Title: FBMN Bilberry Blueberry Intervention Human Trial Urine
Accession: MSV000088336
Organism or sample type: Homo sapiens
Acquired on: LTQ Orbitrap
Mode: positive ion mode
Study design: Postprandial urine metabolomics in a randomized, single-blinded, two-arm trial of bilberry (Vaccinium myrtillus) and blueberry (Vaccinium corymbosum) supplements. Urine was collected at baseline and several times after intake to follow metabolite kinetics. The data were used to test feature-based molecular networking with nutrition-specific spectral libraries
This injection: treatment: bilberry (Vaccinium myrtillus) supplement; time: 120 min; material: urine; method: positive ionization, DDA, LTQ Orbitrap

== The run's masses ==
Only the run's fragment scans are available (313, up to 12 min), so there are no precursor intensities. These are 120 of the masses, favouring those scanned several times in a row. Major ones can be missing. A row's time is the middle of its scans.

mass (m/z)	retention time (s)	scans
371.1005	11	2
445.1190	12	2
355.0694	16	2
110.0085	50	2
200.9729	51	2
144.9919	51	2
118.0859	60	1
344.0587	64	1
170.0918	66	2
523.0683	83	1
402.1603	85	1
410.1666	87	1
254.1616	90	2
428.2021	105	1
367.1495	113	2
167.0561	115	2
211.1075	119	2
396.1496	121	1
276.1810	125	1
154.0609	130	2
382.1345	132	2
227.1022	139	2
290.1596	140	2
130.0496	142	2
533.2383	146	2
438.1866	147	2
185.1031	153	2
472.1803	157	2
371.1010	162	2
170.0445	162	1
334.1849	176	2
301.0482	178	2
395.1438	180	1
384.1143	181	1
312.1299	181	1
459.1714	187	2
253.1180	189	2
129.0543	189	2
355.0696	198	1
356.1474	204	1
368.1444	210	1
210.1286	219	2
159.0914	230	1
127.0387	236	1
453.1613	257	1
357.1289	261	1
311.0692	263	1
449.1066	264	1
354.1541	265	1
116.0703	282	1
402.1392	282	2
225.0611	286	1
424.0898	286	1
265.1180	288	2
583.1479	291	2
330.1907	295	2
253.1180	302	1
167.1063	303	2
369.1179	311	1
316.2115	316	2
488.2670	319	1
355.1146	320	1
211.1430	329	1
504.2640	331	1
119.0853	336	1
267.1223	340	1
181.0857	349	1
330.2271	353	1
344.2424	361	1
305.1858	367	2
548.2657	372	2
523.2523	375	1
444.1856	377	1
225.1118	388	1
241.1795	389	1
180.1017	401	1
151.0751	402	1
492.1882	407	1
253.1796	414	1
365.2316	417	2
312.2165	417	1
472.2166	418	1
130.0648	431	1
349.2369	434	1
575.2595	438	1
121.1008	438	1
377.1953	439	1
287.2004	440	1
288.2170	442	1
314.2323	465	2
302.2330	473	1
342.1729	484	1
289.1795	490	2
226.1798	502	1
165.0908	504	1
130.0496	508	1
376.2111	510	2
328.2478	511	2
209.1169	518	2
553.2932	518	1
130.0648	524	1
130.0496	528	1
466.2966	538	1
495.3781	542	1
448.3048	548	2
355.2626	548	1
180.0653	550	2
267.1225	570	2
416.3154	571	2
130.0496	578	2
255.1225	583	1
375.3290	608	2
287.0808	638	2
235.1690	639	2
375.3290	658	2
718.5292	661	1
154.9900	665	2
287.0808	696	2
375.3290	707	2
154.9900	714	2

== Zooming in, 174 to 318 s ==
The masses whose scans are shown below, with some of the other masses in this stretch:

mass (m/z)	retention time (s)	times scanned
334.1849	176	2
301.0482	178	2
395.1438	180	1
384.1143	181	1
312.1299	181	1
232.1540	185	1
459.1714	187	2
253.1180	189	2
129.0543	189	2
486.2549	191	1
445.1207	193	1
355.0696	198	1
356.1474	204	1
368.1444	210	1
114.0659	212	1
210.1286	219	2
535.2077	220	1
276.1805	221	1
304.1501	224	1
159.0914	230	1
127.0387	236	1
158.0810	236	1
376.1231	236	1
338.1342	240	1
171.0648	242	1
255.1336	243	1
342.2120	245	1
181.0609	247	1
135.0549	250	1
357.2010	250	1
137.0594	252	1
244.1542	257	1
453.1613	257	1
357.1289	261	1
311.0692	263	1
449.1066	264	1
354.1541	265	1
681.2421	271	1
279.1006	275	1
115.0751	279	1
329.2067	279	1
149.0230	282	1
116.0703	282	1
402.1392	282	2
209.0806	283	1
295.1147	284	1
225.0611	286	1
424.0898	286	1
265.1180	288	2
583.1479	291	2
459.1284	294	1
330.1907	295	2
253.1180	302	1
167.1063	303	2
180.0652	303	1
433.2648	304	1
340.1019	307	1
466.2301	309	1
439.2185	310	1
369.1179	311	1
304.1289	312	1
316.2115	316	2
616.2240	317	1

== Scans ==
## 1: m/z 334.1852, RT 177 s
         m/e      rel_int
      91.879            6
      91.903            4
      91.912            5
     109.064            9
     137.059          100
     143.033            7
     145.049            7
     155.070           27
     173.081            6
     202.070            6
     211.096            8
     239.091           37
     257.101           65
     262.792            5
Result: Best ion formula, uncertain: C15H28NO7+.
Peak assignments:
109.064 C7H9O+
137.059 C8H9O2+
143.033 C6H7O4+ (C9H21NO3 lost)
145.049 C6H9O4+ (C9H19NO3 lost)
155.070 C8H11O3+ (C7H17NO4 lost)
173.081 C8H13O4+ (C7H15NO3 lost)
202.070 C8H12NO5+ (C7H16O2 lost)
239.091 C12H15O5+
257.101 C12H17O6+

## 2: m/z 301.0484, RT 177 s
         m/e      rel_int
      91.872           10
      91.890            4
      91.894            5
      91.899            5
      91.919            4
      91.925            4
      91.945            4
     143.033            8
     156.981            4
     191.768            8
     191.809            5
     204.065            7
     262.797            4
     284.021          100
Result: Reads as inorganic or metal-containing ion.

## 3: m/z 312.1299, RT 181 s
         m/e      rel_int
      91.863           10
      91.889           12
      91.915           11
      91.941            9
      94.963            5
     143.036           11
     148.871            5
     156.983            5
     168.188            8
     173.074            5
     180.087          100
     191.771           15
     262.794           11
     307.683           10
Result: Likely formula C12H17N5O5 ([M+H]+, ion C12H18N5O5+). Class: Purine nucleosides.
Ranked candidates for C12H17N5O5 [M+H]+:
44% N2,N2-Dimethylguanosine, CN(C)c1nc2c(ncn2C2OC(CO)C(O)C2O)c(=O)[nH]1
56% none of these
Peak assignments:
180.087 C7H10N5O+ (C5H8O4 lost)

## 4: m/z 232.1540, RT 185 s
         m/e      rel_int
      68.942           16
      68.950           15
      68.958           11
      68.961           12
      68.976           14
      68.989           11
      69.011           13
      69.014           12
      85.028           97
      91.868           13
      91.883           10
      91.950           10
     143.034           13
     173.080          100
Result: Composition C11H22NO4+; not identified further.
Peak assignments:
85.028 C4H5O2+ (C7H17NO2 lost)
173.080 C8H13O4+ (C3H9N lost)

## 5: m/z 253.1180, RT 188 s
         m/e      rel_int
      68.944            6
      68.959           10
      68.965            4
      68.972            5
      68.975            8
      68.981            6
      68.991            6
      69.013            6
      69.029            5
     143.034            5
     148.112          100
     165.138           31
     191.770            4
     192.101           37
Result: Tentative formulas, best first: C12H17N2O4+ 0.14.

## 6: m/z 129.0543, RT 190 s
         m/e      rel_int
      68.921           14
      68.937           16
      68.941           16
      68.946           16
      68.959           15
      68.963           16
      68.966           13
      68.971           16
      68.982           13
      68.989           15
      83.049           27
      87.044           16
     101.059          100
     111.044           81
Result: Composition C6H9O3+; not identified further. Some main peaks are unassigned, so the spectrum may be mixed.

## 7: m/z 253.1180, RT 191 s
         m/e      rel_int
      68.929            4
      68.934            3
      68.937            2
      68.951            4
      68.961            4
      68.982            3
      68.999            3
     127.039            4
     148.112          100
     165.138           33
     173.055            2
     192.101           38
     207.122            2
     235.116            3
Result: Best ion formula, uncertain: C12H17N2O4+. This spectrum alone may not be enough to confirm it.
Peak assignments:
148.112 C10H14N+ (C2H3NO4 lost)
165.138 C10H17N2+ (C2O4 lost)
192.101 C11H14NO2+ (CH3NO2 lost)

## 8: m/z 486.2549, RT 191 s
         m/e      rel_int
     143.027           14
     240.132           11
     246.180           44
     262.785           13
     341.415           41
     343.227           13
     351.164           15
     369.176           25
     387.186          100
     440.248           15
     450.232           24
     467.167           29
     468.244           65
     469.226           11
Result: Tentative formulas, best first: C24H41ClN3O3S+ 0.15. Precursor loses H2O to 468.244, 2 H2O to 450.232, CH2O2 to 440.248.

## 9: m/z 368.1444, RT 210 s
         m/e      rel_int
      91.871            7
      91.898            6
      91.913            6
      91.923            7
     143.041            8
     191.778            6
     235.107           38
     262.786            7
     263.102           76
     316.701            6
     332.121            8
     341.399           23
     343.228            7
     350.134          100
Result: Best ion formula, uncertain: C16H22N3O7+.
Peak assignments:
235.107 C12H15N2O3+ (C4H7NO4 lost)
263.102 C13H15N2O4+ (C3H7NO3 lost)
350.134 C16H20N3O6+ (H2O lost)

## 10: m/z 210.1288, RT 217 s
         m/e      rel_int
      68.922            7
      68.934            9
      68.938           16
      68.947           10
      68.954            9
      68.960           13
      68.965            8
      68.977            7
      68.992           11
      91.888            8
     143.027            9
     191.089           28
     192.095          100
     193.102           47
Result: Precursor loses NH3 to 193.102.

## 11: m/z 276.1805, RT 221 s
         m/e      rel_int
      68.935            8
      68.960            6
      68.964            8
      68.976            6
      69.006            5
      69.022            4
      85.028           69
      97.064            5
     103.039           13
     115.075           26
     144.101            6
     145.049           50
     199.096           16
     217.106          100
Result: CAR 6:0;O, C13H25NO5, [M+H]+; acylcarnitine by its class-specific fragments. The places of the oxygens and of any double bond are not determined.
Peak assignments:
85.028 C4H5O2+ (C9H21NO3 lost)
97.064 C6H9O+ (C7H17NO4 lost)
103.039 C4H7O3+ (C9H19NO2 lost)
115.075 C6H11O2+ (C7H15NO3 lost)
144.101 C7H14NO2+ (C6H12O3 lost)
145.049 C6H9O4+ (C7H17NO lost)
199.096 C10H15O4+
217.106 C10H17O5+ (C3H9N lost)

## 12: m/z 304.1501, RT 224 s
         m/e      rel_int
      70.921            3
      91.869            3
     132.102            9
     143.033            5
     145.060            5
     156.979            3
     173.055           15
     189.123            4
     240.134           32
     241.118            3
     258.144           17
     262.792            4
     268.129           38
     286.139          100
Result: Likely formula C12H21N3O6 ([M+H]+, ion C12H22N3O6+).
Peak assignments:
132.102 C6H14NO2+ (C6H8N2O4 lost)
143.033 C6H7O4+ (C6H15N3O2 lost)
145.060 C5H9N2O3+ (C7H13NO3 lost)
173.055 C6H9N2O4+ (C6H13NO2 lost)
240.134 C11H18N3O3+ (CH2O2 + H2O lost)
258.144 C11H20N3O4+ (CH2O2 lost)
268.129 C12H18N3O4+ (2 H2O lost)
286.139 C12H20N3O5+ (H2O lost)

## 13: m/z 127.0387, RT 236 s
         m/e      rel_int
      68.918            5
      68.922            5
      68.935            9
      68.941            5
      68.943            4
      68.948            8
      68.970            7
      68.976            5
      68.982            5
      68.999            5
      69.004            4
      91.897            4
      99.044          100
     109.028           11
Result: Composition C6H7O3+; not identified further.
Peak assignments:
99.044 C5H7O2+ (CO lost)
109.028 C6H5O2+ (H2O lost)

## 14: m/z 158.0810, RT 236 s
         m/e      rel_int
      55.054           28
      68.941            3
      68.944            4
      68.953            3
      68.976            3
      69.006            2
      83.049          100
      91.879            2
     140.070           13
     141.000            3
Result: Composition C7H12NO3+; not identified further. This scan alone may not settle the call.
Peak assignments:
55.054 C4H7+ (C3H5NO3 lost)
83.049 C5H7O+ (C2H5NO2 lost)
140.070 C7H10NO2+ (H2O lost)

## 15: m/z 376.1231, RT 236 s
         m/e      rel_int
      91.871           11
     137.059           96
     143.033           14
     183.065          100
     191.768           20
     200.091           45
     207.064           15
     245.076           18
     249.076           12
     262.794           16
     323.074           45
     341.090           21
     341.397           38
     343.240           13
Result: Composition C15H22NO10+; not identified further.
Peak assignments:
137.059 C8H9O2+
143.033 C6H7O4+
183.065 C9H11O4+ (C6H11NO6 lost)
200.091 C9H14NO4+ (C6H8O6 lost)
207.064 C11H11O4+ (C4H11NO6 lost)
249.076 C13H13O5+
323.074 C15H15O8+ (2 H2O + NH3 lost)

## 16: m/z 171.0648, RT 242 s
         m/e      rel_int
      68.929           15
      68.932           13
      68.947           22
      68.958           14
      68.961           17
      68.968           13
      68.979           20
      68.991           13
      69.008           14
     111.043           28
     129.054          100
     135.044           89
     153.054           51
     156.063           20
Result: Composition C8H11O4+; not identified further.
Ranked candidates for C8H10O4 [M+H]+:
6% CC(=O)OC1=C(C)OC(C)C1=O
4% CC(=O)C1=C(O)CC(O)CC1=O
3% 5-(5-oxooxolan-2-yl)oxolan-2-one, O=C1CCC(C2CCC(=O)O2)O1
87% none of these
Peak assignments:
111.043 C6H7O2+ (C2H4O2 lost)
129.054 C6H9O3+ (C2H2O lost)
135.044 C8H7O2+ (2 H2O lost)
153.054 C8H9O3+ (H2O lost)

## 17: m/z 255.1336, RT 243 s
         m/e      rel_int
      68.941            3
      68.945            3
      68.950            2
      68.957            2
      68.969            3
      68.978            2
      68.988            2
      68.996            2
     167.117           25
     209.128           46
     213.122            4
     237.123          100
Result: Likely formula C12H18N2O4 ([M+H]+, ion C12H19N2O4+). Class: Carboxylic acids and derivatives.
Ranked candidates for C12H18N2O4 [M+H]+:
11% 2-acetamido-6-(5-oxo-2H-pyrrol-1-yl)hexanoic acid, CC(=O)NC(CCCCN1CC=CC1=O)C(=O)O
89% none of these
Peak assignments:
167.117 C9H15N2O+ (C3H4O3 lost)
209.128 C11H17N2O2+ (CH2O2 lost)
213.122 C10H17N2O3+ (C2H2O lost)
237.123 C12H17N2O3+ (H2O lost)

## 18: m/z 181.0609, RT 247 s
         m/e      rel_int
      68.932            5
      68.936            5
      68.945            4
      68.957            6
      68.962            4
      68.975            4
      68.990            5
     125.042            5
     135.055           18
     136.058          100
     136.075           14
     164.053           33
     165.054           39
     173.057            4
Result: Best ion formula, uncertain: C8H9N2O3+. Some main peaks are unassigned, so the spectrum may be mixed.

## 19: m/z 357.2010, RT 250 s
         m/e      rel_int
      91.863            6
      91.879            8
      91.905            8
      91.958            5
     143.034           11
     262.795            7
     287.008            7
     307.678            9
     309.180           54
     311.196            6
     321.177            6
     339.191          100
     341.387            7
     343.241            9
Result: Best ion formula, uncertain: C17H29N2O6+.
Peak assignments:
143.034 C6H7O4+
309.180 C16H25N2O4+ (CH4O2 lost)
311.196 C16H27N2O4+ (CH2O2 lost)
339.191 C17H27N2O5+ (H2O lost)

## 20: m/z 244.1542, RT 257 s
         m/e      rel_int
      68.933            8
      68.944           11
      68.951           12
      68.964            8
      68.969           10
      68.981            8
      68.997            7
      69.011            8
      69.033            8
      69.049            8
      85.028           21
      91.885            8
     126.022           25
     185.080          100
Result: Composition C12H22NO4+; not identified further.
Peak assignments:
68.997 C3HO2+ (C9H21NO2 lost)
69.033 C4H5O+ (C8H17NO3 lost)
85.028 C4H5O2+ (C8H17NO2 lost)
185.080 C9H13O4+ (C3H9N lost)

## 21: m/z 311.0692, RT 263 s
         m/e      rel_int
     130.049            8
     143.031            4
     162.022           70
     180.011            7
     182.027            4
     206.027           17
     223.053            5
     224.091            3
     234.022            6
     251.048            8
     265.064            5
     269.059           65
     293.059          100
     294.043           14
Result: Likely formula C13H14N2O5S ([M+H]+, ion C13H15N2O5S+). Class: Carboxylic acids and derivatives.
Peak assignments:
130.049 C5H8NO3+ (C8H7NO2S lost)
162.022 C5H8NO3S+ (C8H7NO2 lost)
180.011 C8H6NO2S+ (C5H9NO3 lost)
182.027 C8H8NO2S+ (C5H7NO3 lost)
206.027 C10H8NO2S+ (C3H7NO3 lost)
223.053 C10H11N2O2S+ (C3H4O3 lost)
234.022 C11H8NO3S+ (C2H7NO2 lost)
251.048 C11H11N2O3S+ (C2H4O2 lost)
265.064 C12H13N2O3S+ (CH2O2 lost)
269.059 C11H13N2O4S+ (C2H2O lost)
293.059 C13H13N2O4S+ (H2O lost)
294.043 C13H12NO5S+ (NH3 lost)

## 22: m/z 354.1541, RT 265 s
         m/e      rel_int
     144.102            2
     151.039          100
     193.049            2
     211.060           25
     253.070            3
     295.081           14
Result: Composition C17H24NO7+; not identified further.
Peak assignments:
151.039 C8H7O3+
211.060 C10H11O5+ (C7H13NO2 lost)
295.081 C14H15O7+ (C3H9N lost)

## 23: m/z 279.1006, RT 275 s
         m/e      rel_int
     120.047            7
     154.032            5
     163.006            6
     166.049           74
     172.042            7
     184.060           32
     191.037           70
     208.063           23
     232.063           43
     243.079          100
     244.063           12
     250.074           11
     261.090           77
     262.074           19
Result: Likely formula C10H18N2O5S ([M+H]+, ion C10H19N2O5S+).
Peak assignments:
120.047 C4H10NOS+ (C6H9NO4 lost)
154.032 C7H8NOS+
163.006 C5H7O4S+ (C5H12N2O lost)
166.049 C8H8NO3+
172.042 C7H10NO2S+ (C3H9NO3 lost)
184.060 C8H10NO4+
191.037 C7H11O4S+ (C3H8N2O lost)
208.063 C7H14NO4S+ (C3H5NO lost)
232.063 C9H14NO4S+ (CH5NO lost)
243.079 C10H15N2O3S+ (2 H2O lost)
244.063 C10H14NO4S+ (H2O + NH3 lost)
250.074 C9H16NO5S+ (CH3N lost)
261.090 C10H17N2O4S+ (H2O lost)
262.074 C10H16NO5S+ (NH3 lost)

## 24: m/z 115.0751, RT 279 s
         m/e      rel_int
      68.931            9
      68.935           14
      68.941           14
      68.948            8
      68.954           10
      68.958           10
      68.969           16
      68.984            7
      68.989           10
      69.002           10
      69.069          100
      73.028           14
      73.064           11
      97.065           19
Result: Likely formula C6H10O2 ([M+H]+, ion C6H11O2+). Class: Lactones.
Ranked candidates for C6H10O2 [M+H]+:
46% Caprolactone, O=C1CCCCCO1
13% Hexane-2,5-dione, CC(=O)CCC(C)=O
41% none of these
Peak assignments:
69.069 C5H9+ (CH2O2 lost)
73.028 C3H5O2+ (C3H6 lost)
73.064 C4H9O+ (C2H2O lost)
97.065 C6H9O+ (H2O lost)

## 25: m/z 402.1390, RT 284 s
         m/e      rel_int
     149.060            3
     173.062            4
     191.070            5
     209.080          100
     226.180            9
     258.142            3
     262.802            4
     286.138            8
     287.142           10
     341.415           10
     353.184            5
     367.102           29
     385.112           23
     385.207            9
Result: Likely formula C17H20O10 ([M+NH4]+, ion C17H24NO10+). This scan alone may not settle the call.
Peak assignments:
191.070 C11H11O3+
209.080 C11H13O4+ (C6H11NO6 lost)
367.102 C17H19O9+ (H2O + NH3 lost)
385.112 C17H21O10+ (NH3 lost)

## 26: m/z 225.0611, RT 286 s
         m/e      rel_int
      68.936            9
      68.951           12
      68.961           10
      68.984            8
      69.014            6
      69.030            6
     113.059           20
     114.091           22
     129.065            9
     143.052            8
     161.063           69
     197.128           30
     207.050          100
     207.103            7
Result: Best ion formula, uncertain: C8H17O3S2+.
Peak assignments:
113.059 C6H9O2+
143.052 C7H11OS+
161.063 C7H13O2S+ (CH4OS lost)
207.050 C8H15O2S2+ (H2O lost)

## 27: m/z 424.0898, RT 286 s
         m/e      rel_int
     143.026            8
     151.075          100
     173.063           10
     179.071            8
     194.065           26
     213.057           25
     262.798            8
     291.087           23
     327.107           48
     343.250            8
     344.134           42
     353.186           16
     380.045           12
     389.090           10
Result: Tentative formulas, best first: C15H22NO11S+ 0.14.

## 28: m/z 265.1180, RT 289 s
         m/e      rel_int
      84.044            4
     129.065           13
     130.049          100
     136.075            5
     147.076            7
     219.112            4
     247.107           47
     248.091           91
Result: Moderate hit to Phenylacetylglutamine, OC(=O)C(CCC(N)=O)NC(=O)Cc1ccccc1; C13H16N2O4 as [M+H]+. The formula is firmer than the structure. Class: Organic acids and derivatives > Carboxylic acids and derivatives.
Peak assignments:
84.044 C4H6NO+ (C9H11NO3 lost)
129.065 C5H9N2O2+ (C8H8O2 lost)
130.049 C5H8NO3+ (C8H9NO lost)
136.075 C8H10NO+ (C5H7NO3 lost)
147.076 C5H11N2O3+ (C8H6O lost)
247.107 C13H15N2O3+ (H2O lost)
248.091 C13H14NO4+ (NH3 lost)

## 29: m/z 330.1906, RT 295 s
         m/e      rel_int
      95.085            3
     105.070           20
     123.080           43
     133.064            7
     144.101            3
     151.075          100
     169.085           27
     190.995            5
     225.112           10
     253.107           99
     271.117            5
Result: Composition C16H28NO6+; not identified further. Class: Fatty Acyls.
Peak assignments:
105.070 C8H9+
123.080 C8H11O+
133.064 C9H9O+
151.075 C9H11O2+ (C7H17NO4 lost)
169.085 C9H13O3+ (C7H15NO3 lost)
225.112 C12H17O4+ (C4H11NO2 lost)
253.107 C13H17O5+
271.117 C13H19O6+ (C3H9N lost)

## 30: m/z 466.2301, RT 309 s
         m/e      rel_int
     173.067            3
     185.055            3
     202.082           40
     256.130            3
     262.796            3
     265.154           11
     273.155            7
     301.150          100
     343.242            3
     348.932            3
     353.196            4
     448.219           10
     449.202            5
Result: Likely formula C21H31N5O7 ([M+H]+, ion C21H32N5O7+).
Peak assignments:
202.082 C7H12N3O4+
265.154 C14H21N2O3+
273.155 C11H21N4O4+ (C10H11NO3 lost)
301.150 C12H21N4O5+ (C9H11NO2 lost)
353.196 C20H25N4O2+
448.219 C21H30N5O6+ (H2O lost)
449.202 C21H29N4O7+ (NH3 lost)

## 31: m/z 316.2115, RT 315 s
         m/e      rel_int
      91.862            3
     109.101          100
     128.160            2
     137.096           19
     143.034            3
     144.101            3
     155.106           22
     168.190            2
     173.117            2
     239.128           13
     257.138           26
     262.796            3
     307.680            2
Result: Composition C16H30NO5+; not identified further. Class: Fatty Acyls.
Peak assignments:
109.101 C8H13+
137.096 C9H13O+ (C7H17NO4 lost)
155.106 C9H15O2+ (C7H15NO3 lost)
239.128 C13H19O4+
257.138 C13H21O5+ (C3H9N lost)

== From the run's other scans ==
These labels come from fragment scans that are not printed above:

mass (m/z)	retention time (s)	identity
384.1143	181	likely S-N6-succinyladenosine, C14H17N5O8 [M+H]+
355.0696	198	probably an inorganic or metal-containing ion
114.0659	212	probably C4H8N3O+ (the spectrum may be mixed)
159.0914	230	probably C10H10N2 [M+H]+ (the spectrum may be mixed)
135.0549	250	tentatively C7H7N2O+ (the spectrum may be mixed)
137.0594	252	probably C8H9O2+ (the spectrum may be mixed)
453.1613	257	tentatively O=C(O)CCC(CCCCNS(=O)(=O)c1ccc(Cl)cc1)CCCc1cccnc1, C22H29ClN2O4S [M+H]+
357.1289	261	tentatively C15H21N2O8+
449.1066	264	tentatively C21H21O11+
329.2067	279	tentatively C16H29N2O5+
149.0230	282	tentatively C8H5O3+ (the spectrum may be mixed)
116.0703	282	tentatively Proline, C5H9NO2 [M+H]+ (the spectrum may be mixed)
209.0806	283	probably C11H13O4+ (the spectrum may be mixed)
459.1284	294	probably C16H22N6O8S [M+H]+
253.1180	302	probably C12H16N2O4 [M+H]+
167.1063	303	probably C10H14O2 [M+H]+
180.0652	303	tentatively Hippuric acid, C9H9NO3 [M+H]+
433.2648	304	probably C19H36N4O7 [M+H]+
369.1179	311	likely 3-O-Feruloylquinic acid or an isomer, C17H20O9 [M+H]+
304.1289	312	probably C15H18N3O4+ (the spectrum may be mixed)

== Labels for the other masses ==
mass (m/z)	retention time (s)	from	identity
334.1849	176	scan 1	tentatively C15H28NO7+
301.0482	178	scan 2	probably an inorganic or metal-containing ion
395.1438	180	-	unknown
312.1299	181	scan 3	probably C12H17N5O5 [M+H]+
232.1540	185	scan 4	C11H22NO4+
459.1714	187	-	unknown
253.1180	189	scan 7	tentatively C12H17N2O4+
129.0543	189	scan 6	probably C6H9O3+ (the spectrum may be mixed)
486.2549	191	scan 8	unknown
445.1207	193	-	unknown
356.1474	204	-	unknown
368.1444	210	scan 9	tentatively C16H22N3O7+
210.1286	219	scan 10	unknown
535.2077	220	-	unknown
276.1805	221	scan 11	CAR 6:0;O, C13H25NO5 [M+H]+
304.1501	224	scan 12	probably C12H21N3O6 [M+H]+
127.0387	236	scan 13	C6H7O3+
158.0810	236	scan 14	probably C7H12NO3+
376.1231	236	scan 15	C15H22NO10+
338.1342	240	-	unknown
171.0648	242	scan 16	C8H11O4+
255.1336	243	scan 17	probably C12H18N2O4 [M+H]+
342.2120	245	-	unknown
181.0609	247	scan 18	tentatively C8H9N2O3+ (the spectrum may be mixed)
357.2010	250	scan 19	tentatively C17H29N2O6+
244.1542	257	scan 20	C12H22NO4+
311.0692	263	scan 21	probably C13H14N2O5S [M+H]+
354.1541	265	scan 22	C17H24NO7+
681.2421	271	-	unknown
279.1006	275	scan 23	probably C10H18N2O5S [M+H]+
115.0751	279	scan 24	probably C6H10O2 [M+H]+
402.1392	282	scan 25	probably C17H20O10 [M+NH4]+
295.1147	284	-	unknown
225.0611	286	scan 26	tentatively C8H17O3S2+
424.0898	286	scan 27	unknown
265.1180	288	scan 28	tentatively Phenylacetylglutamine or an isomer, C13H16N2O4 [M+H]+
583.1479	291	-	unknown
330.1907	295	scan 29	C16H28NO6+
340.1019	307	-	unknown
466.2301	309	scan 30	probably C21H31N5O7 [M+H]+
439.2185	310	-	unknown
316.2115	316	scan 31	C16H30NO5+
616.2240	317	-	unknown